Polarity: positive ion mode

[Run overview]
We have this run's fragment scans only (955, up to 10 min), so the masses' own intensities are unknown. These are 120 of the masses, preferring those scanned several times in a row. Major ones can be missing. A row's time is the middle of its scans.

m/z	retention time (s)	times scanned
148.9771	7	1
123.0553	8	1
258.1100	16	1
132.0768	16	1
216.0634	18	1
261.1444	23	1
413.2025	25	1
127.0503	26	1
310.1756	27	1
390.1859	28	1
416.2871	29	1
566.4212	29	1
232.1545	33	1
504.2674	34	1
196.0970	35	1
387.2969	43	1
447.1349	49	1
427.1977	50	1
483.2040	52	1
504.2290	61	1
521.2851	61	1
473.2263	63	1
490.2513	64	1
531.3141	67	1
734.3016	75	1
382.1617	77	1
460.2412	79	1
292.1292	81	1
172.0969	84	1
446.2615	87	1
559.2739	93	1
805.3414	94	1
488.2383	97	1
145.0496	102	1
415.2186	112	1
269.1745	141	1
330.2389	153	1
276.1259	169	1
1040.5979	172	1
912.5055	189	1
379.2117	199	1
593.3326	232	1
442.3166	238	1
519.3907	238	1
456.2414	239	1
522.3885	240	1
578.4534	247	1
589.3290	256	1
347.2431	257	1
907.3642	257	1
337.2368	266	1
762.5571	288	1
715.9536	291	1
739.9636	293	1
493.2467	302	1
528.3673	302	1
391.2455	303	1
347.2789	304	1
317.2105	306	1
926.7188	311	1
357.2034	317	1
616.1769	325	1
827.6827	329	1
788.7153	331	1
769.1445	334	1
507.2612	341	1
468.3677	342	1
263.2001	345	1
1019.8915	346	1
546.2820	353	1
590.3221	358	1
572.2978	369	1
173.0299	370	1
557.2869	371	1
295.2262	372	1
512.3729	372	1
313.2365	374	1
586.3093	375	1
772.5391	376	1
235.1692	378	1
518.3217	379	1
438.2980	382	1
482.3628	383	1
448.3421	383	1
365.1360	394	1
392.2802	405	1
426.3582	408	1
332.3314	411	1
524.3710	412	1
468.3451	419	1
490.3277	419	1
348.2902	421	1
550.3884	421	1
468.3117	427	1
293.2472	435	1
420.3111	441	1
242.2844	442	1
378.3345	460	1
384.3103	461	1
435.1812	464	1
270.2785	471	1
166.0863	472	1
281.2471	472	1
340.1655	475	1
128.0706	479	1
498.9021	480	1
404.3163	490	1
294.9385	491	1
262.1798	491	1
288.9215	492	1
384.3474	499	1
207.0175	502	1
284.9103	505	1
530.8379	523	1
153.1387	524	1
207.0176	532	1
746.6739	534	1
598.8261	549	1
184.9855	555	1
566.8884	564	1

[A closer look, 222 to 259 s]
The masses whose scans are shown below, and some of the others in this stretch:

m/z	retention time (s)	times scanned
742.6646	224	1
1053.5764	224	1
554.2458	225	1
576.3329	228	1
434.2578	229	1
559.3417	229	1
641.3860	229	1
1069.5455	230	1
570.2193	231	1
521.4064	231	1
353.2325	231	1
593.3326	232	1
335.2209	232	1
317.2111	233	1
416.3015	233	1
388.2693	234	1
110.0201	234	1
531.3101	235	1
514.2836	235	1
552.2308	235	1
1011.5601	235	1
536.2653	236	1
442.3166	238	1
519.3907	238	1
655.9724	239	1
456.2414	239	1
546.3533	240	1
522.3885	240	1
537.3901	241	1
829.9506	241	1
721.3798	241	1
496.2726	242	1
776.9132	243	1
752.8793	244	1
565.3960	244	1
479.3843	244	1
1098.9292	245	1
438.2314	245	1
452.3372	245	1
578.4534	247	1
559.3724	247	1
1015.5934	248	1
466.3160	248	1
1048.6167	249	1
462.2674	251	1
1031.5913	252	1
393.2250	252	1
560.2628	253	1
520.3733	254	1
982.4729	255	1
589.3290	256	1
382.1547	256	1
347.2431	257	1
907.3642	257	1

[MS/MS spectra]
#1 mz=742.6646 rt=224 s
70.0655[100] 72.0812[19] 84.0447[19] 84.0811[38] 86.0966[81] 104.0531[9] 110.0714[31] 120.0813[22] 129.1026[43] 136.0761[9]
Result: By mass alone: 136.0761 C8H10NO+, 129.1026 C6H13N2O+, 120.0813 C8H10N+, 110.0714 C5H8N3+, 86.0966 C5H12N+, 84.0811 C5H10N+, 84.0447 C4H6NO+, 72.0812 C4H10N+, 70.0655 C4H8N+. Ranked ion formulas (unconfirmed): C47H88N3OS+, score 0.34. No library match.

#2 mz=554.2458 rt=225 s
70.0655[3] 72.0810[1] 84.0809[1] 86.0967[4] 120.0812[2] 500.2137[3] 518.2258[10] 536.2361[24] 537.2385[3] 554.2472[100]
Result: Precursor loses H2O to 536.2361, 2 H2O to 518.2258, 3 H2O to 500.2137. Ranked ion formulas (unconfirmed): C23H40NO14+, score 0.84. If right, neutral C23H39NO14, [M+H]+. Under C23H40NO14+: peaks explained: 536.2361 C23H38NO13+, 518.2258 C23H36NO12+, 500.2137 C23H34NO11+, 120.0812 C8H10N+, 86.0967 C5H12N+, 84.0809 C5H10N+, 72.0810 C4H10N+, 70.0655 C4H8N+. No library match.

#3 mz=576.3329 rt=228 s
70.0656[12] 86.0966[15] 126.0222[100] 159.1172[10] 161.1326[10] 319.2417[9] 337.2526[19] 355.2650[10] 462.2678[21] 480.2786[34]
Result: By mass alone: 161.1326 C12H17+, 159.1172 C12H15+, 86.0966 C5H12N+, 70.0656 C4H8N+. Ranked ion formulas (unconfirmed): C32H50NO6S+, score 0.15. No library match.

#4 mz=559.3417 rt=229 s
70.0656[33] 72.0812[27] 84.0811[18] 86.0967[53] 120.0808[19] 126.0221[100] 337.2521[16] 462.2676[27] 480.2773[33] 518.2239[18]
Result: Ion formula probably C28H51N2O7S+. Estimated probability 0.59.
Fragment ions: m/z 70.0656 C4H8N+; m/z 72.0812 C4H10N+; m/z 84.0811 C5H10N+; m/z 86.0967 C5H12N+; m/z 120.0808 C8H10N+; m/z 126.0221 C2H8NO3S+; m/z 337.2521 C16H37N2O3S+; m/z 462.2676 C26H40NO4S+; m/z 480.2773 C26H42NO5S+
Ranked candidates for C28H47NO7S [M+NH4]+: CC(CCC(=O)NCCS(=O)(=O)O)C1CCC2C3C(=O)CC4CC(OCCO)CCC4(C)C3CCC12C (in silico), p=0.11; not listed, p=0.89

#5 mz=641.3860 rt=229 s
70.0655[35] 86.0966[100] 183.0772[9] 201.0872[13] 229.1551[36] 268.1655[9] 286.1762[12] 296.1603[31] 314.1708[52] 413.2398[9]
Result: Likely formula C30H52N6O9 ([M+H]+, ion C30H53N6O9+). Estimated probability 0.81.
Fragment ions: m/z 70.0655 C4H8N+; m/z 86.0966 C5H12N+; m/z 183.0772 C8H11N2O3+; m/z 201.0872 C8H13N2O4+; m/z 229.1551 C11H21N2O3+; m/z 268.1655 C13H22N3O3+; m/z 286.1762 C13H24N3O4+; m/z 296.1603 C14H22N3O4+; m/z 314.1708 C14H24N3O5+; m/z 413.2398 C19H33N4O6+

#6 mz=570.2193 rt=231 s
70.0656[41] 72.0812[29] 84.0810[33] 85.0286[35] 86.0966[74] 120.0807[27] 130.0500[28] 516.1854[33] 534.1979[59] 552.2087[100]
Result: Precursor loses H2O to 552.2087, 2 H2O to 534.1979. By mass alone: 130.0500 C5H8NO3+, 120.0807 C8H10N+, 86.0966 C5H12N+, 85.0286 C4H5O2+, 84.0810 C5H10N+, 72.0812 C4H10N+, 70.0656 C4H8N+. No formula scored well. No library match.

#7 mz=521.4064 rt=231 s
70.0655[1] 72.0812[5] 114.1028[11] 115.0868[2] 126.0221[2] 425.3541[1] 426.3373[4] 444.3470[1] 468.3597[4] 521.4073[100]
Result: Likely formula C29H52N4O4 ([M+H]+, ion C29H53N4O4+). Estimated probability 0.84. Likely class: Steroids and steroid derivatives.
Fragment ions: m/z 70.0655 C4H8N+; m/z 72.0812 C4H10N+; m/z 114.1028 C5H12N3+; m/z 115.0868 C5H11N2O+; m/z 425.3541 C28H45N2O+; m/z 426.3373 C28H44NO2+; m/z 444.3470 C28H46NO3+; m/z 468.3597 C29H46N3O2+; m/z 521.4073 precursor
Ranked candidates for C29H52N4O4 [M+H]+: CC(CCC(=O)NCCCCNC(=N)N)C1CCC2C3C(O)C(O)C4CC(O)CCC4(C)C3CCC12C (in silico), p=0.19; not listed, p=0.81

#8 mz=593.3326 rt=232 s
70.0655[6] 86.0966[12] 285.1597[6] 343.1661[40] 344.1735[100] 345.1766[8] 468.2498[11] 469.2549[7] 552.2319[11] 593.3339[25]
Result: Likely formula C33H44N4O6 ([M+H]+, ion C33H45N4O6+). Estimated probability 0.74. Likely class: Tetrapyrroles and derivatives.
Fragment ions: m/z 70.0655 C4H8N+; m/z 86.0966 C5H12N+; m/z 285.1597 C17H21N2O2+; m/z 343.1661 C19H23N2O4+; m/z 344.1735 C19H24N2O4+•; m/z 468.2498 C26H34N3O5+; m/z 593.3339 precursor
Ranked candidates for C33H44N4O6 [M+H]+: CCC1=C(C)C(Cc2[nH]c(C=C3N=C(CC4NC(=O)C(C)C4CC)C(C)=C3CCC(=O)O)c(CCC(=O)O)c2C)NC1=O (in silico), p=0.16; not listed, p=0.84

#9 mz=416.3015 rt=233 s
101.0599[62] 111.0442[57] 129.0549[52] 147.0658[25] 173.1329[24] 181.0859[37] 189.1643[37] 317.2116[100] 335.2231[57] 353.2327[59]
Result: Likely formula C22H38O6 ([M+NH4]+, ion C22H42NO6+). Estimated probability 0.82.
Fragment ions: m/z 101.0599 C5H9O2+; m/z 111.0442 C6H7O2+; m/z 129.0549 C6H9O3+; m/z 147.0658 C6H11O4+; m/z 173.1329 C13H17+; m/z 181.0859 C10H13O3+; m/z 189.1643 C14H21+; m/z 317.2116 C20H29O3+; m/z 335.2231 C20H31O4+; m/z 353.2327 C20H33O5+

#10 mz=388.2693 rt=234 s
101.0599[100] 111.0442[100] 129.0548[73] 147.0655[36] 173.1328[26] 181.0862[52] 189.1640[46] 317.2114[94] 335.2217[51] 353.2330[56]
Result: Tentatively 6-keto-PGF1a, CCCCCC(O)C=CC1C(O)CC(O)C1CC(=O)CCCCC(=O)O (C20H34O6, [M+NH4]+). Estimated probability 0.60.
Fragment ions: m/z 101.0599 C5H9O2+; m/z 111.0442 C6H7O2+; m/z 129.0548 C6H9O3+; m/z 147.0655 C6H11O4+; m/z 173.1328 C13H17+; m/z 181.0862 C10H13O3+; m/z 189.1640 C14H21+; m/z 317.2114 C20H29O3+; m/z 335.2217 C20H31O4+; m/z 353.2330 C20H33O5+
Ranked candidates for C20H34O6 [M+NH4]+: 6-keto-PGF1a, CCCCCC(O)C=CC1C(O)CC(O)C1CC(=O)CCCCC(=O)O, p=0.60; CCCCCC(O)C=CC1C(O)CC2OC(C(O)CCCC(=O)O)CC21, p=0.05; CCCCCC=CCC(O)C=CC(O)C1CC(O)C(CCCC(=O)O)O1, p=0.04; not listed, p=0.31

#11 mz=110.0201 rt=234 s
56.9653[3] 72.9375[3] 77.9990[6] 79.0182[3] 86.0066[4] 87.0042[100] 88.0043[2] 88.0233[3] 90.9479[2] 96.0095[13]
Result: Reads as inorganic or metal-containing ion. Estimated probability 0.92.

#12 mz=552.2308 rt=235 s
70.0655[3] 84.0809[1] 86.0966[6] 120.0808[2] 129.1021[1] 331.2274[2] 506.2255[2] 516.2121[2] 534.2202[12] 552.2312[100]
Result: Precursor loses H2O to 534.2202, CH2O2 to 506.2255. Ranked ion formulas (unconfirmed): C23H38NO14+, score 0.73. Under C23H38NO14+: assigned product ions: 534.2202 C23H36NO13+, 506.2255 C22H36NO12+, 331.2274 C21H31O3+, 120.0808 C8H10N+, 86.0966 C5H12N+, 84.0809 C5H10N+, 70.0655 C4H8N+. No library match.

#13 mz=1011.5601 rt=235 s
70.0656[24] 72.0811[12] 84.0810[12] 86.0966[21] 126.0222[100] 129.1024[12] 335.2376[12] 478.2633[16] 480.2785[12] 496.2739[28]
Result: By mass alone: 129.1024 C6H13N2O+, 86.0966 C5H12N+, 84.0810 C5H10N+, 72.0811 C4H10N+, 70.0656 C4H8N+. No formula scored well. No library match.

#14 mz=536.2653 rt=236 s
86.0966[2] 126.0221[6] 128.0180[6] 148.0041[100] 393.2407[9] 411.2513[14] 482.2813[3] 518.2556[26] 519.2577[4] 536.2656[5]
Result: Tentatively CC(CCC(=O)NCCS(=O)(=O)O)C1CCC2C3C(O)CC4CC(O)CCC4(C)C3CC(=O)C12C or a related isomer (C26H43NO7S, [M+Na]+). Estimated probability 0.63.
Fragment ions: m/z 126.0221 C2H8NO3S+; m/z 148.0041 C2H7NNaO3S+; m/z 411.2513 C24H36NaO4+; m/z 518.2556 C26H41NNaO6S+; m/z 536.2656 precursor

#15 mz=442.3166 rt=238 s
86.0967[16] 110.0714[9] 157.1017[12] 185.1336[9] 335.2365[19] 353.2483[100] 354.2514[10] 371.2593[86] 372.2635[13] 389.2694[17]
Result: Tentatively CC(CCC(=O)O)C1CCC2C3C(O)C(O)C4CC(O)CCC4(C)C3CC(O)C12C (C24H40O6, [M+NH4]+). Estimated probability 0.65.
Fragment ions: m/z 157.1017 C12H13+; m/z 185.1336 C14H17+; m/z 353.2483 C24H33O2+; m/z 371.2593 C24H35O3+; m/z 389.2694 C24H37O4+
Ranked candidates for C24H40O6 [M+NH4]+: CC(CCC(=O)O)C1CCC2C3C(O)C(O)C4CC(O)CCC4(C)C3CC(O)C12C, p=0.65; CC(CCC(=O)O)C1CCC2C3C(O)CC4(O)CC(O)CCC4(C)C3CC(O)C12C, p=0.04; 2b-Hydroxycholate, CC(CCC(=O)O)C1CCC2C3C(O)CC4CC(O)C(O)CC4(C)C3CC(O)C12C, p=0.03; not listed, p=0.28

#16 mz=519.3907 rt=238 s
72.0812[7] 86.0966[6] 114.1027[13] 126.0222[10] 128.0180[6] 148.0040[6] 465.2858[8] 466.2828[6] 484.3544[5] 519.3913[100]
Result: Ion formula probably C29H51N4O4+. Estimated probability 0.77.
Fragment ions: m/z 72.0812 C4H10N+; m/z 86.0966 C5H12N+; m/z 114.1027 C5H12N3+; m/z 484.3544 C29H46N3O3+; m/z 519.3913 precursor

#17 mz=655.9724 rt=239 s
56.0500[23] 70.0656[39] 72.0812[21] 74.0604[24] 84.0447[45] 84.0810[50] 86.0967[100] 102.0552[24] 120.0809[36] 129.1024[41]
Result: By mass alone: 129.1024 C6H13N2O+, 120.0809 C8H10N+, 102.0552 C4H8NO2+, 86.0967 C5H12N+, 84.0810 C5H10N+, 84.0447 C4H6NO+, 74.0604 C3H8NO+, 72.0812 C4H10N+, 70.0656 C4H8N+, 56.0500 C3H6N+. No formula scored well. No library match.

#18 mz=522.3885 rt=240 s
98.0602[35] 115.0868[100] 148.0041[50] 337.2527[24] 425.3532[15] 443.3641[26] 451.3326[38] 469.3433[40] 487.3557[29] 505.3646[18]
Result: Ion formula C29H52N3O5+; adduct and structure open. Estimated probability 1.00.
Fragment ions: m/z 98.0602 C5H8NO+; m/z 115.0868 C5H11N2O+; m/z 425.3532 C28H45N2O+; m/z 443.3641 C28H47N2O2+; m/z 451.3326 C29H43N2O2+; m/z 469.3433 C29H45N2O3+; m/z 487.3557 C29H47N2O4+; m/z 505.3646 C29H49N2O5+

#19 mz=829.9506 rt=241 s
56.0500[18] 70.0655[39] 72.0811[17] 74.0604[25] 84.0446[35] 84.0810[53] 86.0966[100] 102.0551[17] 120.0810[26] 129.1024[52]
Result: By mass alone: 129.1024 C6H13N2O+, 120.0810 C8H10N+, 102.0551 C4H8NO2+, 86.0966 C5H12N+, 84.0810 C5H10N+, 84.0446 C4H6NO+, 74.0604 C3H8NO+, 72.0811 C4H10N+, 70.0655 C4H8N+, 56.0500 C3H6N+. No formula scored well. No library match.

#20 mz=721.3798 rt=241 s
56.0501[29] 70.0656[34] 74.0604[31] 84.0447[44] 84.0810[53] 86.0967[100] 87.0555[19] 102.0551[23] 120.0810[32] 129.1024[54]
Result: By mass alone: 129.1024 C6H13N2O+, 120.0810 C8H10N+, 102.0551 C4H8NO2+, 87.0555 C3H7N2O+, 86.0967 C5H12N+, 84.0810 C5H10N+, 84.0447 C4H6NO+, 74.0604 C3H8NO+, 70.0656 C4H8N+, 56.0501 C3H6N+. No formula scored well. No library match.

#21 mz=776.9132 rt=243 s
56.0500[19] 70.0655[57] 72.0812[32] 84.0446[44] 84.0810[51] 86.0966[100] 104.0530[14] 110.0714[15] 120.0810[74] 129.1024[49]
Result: By mass alone: 129.1024 C6H13N2O+, 120.0810 C8H10N+, 110.0714 C5H8N3+, 86.0966 C5H12N+, 84.0810 C5H10N+, 84.0446 C4H6NO+, 72.0812 C4H10N+, 70.0655 C4H8N+, 56.0500 C3H6N+. No formula scored well. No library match.

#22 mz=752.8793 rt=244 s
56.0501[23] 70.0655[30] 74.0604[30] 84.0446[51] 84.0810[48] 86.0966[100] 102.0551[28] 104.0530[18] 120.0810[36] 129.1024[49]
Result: By mass alone: 129.1024 C6H13N2O+, 120.0810 C8H10N+, 102.0551 C4H8NO2+, 86.0966 C5H12N+, 84.0810 C5H10N+, 84.0446 C4H6NO+, 74.0604 C3H8NO+, 70.0655 C4H8N+, 56.0501 C3H6N+. No formula scored well. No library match.

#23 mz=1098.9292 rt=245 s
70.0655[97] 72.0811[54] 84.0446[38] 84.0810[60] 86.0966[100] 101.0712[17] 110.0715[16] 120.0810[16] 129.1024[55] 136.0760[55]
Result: By mass alone: 136.0760 C8H10NO+, 129.1024 C6H13N2O+, 120.0810 C8H10N+, 110.0715 C5H8N3+, 101.0712 C4H9N2O+, 86.0966 C5H12N+, 84.0810 C5H10N+, 84.0446 C4H6NO+, 72.0811 C4H10N+, 70.0655 C4H8N+. No formula scored well. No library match.

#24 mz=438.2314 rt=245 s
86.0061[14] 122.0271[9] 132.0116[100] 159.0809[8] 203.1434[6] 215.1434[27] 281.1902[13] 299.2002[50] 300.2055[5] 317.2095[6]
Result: Likely formula C23H35NO5S ([M+H]+, ion C23H36NO5S+). Estimated probability 0.85.
Fragment ions: m/z 86.0061 C3H4NS+; m/z 122.0271 C3H8NO2S+; m/z 132.0116 C4H6NO2S+; m/z 159.0809 C11H11O+; m/z 203.1434 C14H19O+; m/z 215.1434 C15H19O+; m/z 281.1902 C20H25O+; m/z 299.2002 C20H27O2+

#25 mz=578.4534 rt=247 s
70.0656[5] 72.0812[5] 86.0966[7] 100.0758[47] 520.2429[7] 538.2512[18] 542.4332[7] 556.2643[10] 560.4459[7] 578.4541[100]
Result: Likely formula C33H59N3O5 ([M+H]+, ion C33H60N3O5+). This scan alone may not settle the call. Estimated probability 0.93.
Fragment ions: m/z 70.0656 C4H8N+; m/z 72.0812 C4H10N+; m/z 86.0966 C5H12N+; m/z 100.0758 C5H10NO+; m/z 542.4332 C33H56N3O3+; m/z 578.4541 precursor
Ranked candidates for C33H59N3O5 [M+H]+: N-acetyl-spermidine-CA, CC(=O)NCCCCNCCCNC(=O)CCC(C)C1CCC2C3C(O)CC4CC(O)CCC4(C)C3CC(O)C12C, p=0.10; CC(=O)NCCCNCCCCNC(=O)CCC(C)C1CCC2C3C(O)CC4CC(O)CCC4(C)C3CC(O)C12C (in silico), p=0.08; CC(=O)NCCCCNCCCNC(=O)CCC(C)C1CCC2C3C(O)C(O)C4CC(O)CCC4(C)C3CCC12C, p=0.08; not listed, p=0.74

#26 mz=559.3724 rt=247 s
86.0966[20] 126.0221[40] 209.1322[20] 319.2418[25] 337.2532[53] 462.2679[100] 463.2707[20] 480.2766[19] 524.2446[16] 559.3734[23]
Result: Ion formula probably C30H52N2NaO6+. Another ion of the same compound would help confirm this.

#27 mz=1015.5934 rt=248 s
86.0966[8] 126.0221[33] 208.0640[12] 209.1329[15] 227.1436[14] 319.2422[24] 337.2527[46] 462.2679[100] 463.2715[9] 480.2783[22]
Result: By mass alone: 86.0966 C5H12N+. No formula scored well. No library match.

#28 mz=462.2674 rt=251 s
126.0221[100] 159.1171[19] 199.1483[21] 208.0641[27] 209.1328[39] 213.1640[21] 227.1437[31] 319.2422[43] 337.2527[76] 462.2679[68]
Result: Ion formula probably C26H40NO4S+. Estimated probability 0.64.
Fragment ions: m/z 126.0221 C2H8NO3S+; m/z 159.1171 C12H15+; m/z 199.1483 C15H19+; m/z 208.0641 C7H14NO4S+; m/z 209.1328 C16H17+; m/z 213.1640 C16H21+; m/z 227.1437 C16H19O+; m/z 319.2422 C24H31+; m/z 337.2527 C24H33O+; m/z 462.2679 precursor

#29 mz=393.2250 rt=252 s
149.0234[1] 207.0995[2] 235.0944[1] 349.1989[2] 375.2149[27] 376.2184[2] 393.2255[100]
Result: Tentatively 6-keto-PGF1a, CCCCCC(O)C=CC1C(O)CC(O)C1CC(=O)CCCCC(=O)O (C20H34O6, [M+Na]+). Estimated probability 0.64. Likely class: Fatty Acyls.
Fragment ions: m/z 207.0995 C10H16NaO3+; m/z 235.0944 C11H16NaO4+; m/z 349.1989 C18H30NaO5+; m/z 375.2149 C20H32NaO5+; m/z 393.2255 precursor
Ranked candidates for C20H34O6 [M+Na]+: 6-keto-PGF1a, CCCCCC(O)C=CC1C(O)CC(O)C1CC(=O)CCCCC(=O)O, p=0.64; TXB2, CCCCCC(O)C=CC1OC(O)CC(O)C1CC=CCCCC(=O)O, p=0.12; 19R-Hydroxy-PGE1, CC(O)CCCC(O)C=CC1C(O)CC(=O)C1CCCCCCC(=O)O, p=0.06; not listed, p=0.18

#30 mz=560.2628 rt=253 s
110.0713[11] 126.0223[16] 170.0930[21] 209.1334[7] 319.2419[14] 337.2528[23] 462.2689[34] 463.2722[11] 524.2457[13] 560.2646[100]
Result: By mass alone: 110.0713 C5H8N3+. No formula scored well. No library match.

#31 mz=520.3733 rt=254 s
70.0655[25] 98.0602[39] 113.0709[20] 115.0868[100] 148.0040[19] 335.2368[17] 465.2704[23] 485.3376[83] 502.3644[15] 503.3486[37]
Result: Ion formula probably C29H50N3O5+. Estimated probability 0.57.
Fragment ions: m/z 70.0655 C4H8N+; m/z 98.0602 C5H8NO+; m/z 113.0709 C5H9N2O+; m/z 115.0868 C5H11N2O+; m/z 485.3376 C29H45N2O4+; m/z 502.3644 C29H48N3O4+; m/z 503.3486 C29H47N2O5+

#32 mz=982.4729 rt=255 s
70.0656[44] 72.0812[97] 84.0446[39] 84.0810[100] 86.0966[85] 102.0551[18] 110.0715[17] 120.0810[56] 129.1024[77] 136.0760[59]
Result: By mass alone: 136.0760 C8H10NO+, 129.1024 C6H13N2O+, 120.0810 C8H10N+, 110.0715 C5H8N3+, 102.0551 C4H8NO2+, 86.0966 C5H12N+, 84.0810 C5H10N+, 84.0446 C4H6NO+, 72.0812 C4H10N+, 70.0656 C4H8N+. No formula scored well. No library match.

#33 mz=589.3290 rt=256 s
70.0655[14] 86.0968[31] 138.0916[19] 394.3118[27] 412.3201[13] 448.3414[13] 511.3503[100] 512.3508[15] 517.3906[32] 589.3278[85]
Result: By mass alone: 138.0916 C8H12NO+, 86.0968 C5H12N+, 70.0655 C4H8N+. No formula scored well. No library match.

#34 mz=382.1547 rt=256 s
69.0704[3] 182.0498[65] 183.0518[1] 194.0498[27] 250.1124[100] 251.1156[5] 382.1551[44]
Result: [M+H]+ of C16H23N5O4S, probably CSc1nc(NCC=C(C)C)c2ncn(C3OC(CO)C(O)C3O)c2n1. Estimated probability 0.78.
Fragment ions: m/z 182.0498 C6H8N5S+; m/z 194.0498 C7H8N5S+; m/z 250.1124 C11H16N5S+; m/z 382.1551 precursor
Ranked candidates for C16H23N5O4S [M+H]+: CSc1nc(NCC=C(C)C)c2ncn(C3OC(CO)C(O)C3O)c2n1, p=0.78; not listed, p=0.22

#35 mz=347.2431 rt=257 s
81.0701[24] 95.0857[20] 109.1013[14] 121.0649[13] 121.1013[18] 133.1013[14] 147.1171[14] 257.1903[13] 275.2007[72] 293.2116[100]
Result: Likely formula C18H34O6 ([M+H]+, ion C18H35O6+). Estimated probability 0.99.
Fragment ions: m/z 81.0701 C6H9+; m/z 95.0857 C7H11+; m/z 109.1013 C8H13+; m/z 121.0649 C8H9O+; m/z 121.1013 C9H13+; m/z 133.1013 C10H13+; m/z 147.1171 C11H15+; m/z 257.1903 C18H25O+; m/z 275.2007 C18H27O2+; m/z 293.2116 C18H29O3+

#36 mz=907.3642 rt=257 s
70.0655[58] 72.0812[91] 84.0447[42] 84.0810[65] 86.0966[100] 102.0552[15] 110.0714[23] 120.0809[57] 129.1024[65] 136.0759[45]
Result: By mass alone: 136.0759 C8H10NO+, 129.1024 C6H13N2O+, 120.0809 C8H10N+, 110.0714 C5H8N3+, 102.0552 C4H8NO2+, 86.0966 C5H12N+, 84.0810 C5H10N+, 84.0447 C4H6NO+, 72.0812 C4H10N+, 70.0655 C4H8N+. No formula scored well. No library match.

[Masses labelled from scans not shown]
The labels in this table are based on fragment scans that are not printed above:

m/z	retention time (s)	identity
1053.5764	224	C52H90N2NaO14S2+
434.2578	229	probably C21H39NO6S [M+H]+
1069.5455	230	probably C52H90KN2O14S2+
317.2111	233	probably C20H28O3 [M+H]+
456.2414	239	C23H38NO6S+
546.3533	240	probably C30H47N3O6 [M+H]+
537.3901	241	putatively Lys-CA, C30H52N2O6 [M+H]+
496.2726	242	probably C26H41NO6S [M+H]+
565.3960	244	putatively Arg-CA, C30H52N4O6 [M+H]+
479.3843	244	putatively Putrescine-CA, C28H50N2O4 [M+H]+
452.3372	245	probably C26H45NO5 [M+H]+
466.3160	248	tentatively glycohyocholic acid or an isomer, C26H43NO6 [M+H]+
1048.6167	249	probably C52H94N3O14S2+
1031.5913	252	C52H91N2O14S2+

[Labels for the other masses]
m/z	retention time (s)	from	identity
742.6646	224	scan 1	not assigned
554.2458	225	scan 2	not assigned
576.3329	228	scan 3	not assigned
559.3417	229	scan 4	tentatively C28H51N2O7S+
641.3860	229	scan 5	probably C30H52N6O9 [M+H]+
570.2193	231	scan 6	not assigned
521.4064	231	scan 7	probably C29H52N4O4 [M+H]+
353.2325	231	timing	probably [M+H-H2O]+ of the molecule that gives 388.2693 (tentatively 6-keto-PGF1a)
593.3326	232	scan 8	probably C33H44N4O6 [M+H]+
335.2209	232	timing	probably [M+H-2H2O]+ of the molecule that gives 388.2693 (tentatively 6-keto-PGF1a)
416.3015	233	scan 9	probably C22H38O6 [M+NH4]+
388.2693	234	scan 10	tentatively 6-keto-PGF1a, C20H34O6 [M+NH4]+
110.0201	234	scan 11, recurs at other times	probably an inorganic or metal-containing ion (perhaps background, or a peak's tail)
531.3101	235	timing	probably [M+NH4]+ of the molecule that gives 536.2653 (C26H43NO7S)
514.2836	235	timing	probably [M+H]+ of the molecule that gives 536.2653 (C26H43NO7S)
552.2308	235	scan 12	not assigned
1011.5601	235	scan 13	not assigned
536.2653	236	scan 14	tentatively CC(CCC(=O)NCCS(=O)(=O)O)C1CCC2C3C(O)CC4CC(O)CCC4(C)C3CC(=O)C12C or an isomer, C26H43NO7S [M+Na]+
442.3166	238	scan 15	tentatively CC(CCC(=O)O)C1CCC2C3C(O)C(O)C4CC(O)CCC4(C)C3CC(O)C12C, C24H40O6 [M+NH4]+
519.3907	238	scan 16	tentatively C29H51N4O4+
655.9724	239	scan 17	not assigned
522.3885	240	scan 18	C29H52N3O5+
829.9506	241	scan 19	not assigned
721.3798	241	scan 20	not assigned
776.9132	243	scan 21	not assigned
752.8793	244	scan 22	not assigned
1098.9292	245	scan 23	not assigned
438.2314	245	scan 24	probably C23H35NO5S [M+H]+
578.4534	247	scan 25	probably C33H59N3O5 [M+H]+
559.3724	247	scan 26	tentatively C30H52N2NaO6+
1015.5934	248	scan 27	not assigned
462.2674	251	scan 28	tentatively C26H40NO4S+
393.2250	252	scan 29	tentatively 6-keto-PGF1a, C20H34O6 [M+Na]+
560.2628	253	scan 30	not assigned
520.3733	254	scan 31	tentatively C29H50N3O5+
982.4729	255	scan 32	not assigned
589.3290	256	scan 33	not assigned
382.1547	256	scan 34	likely CSc1nc(NCC=C(C)C)c2ncn(C3OC(CO)C(O)C3O)c2n1, C16H23N5O4S [M+H]+
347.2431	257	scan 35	probably C18H34O6 [M+H]+
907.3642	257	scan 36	not assigned

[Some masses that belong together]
- At 234 s, 3 masses probably come from one molecule, tentatively 6-keto-PGF1a (C20H34O6): 388.2693 [M+NH4]+, 353.2325 [M+H-H2O]+ and 335.2209 [M+H-2H2O]+.
- At 236 s, 3 masses probably come from one molecule, tentatively CC(CCC(=O)NCCS(=O)(=O)O)C1CCC2C3C(O)CC4CC(O)CCC4(C)C3CC(=O)C12C or an isomer (C26H43NO7S): 536.2653 [M+Na]+, 514.2836 [M+H]+ and 531.3101 [M+NH4]+.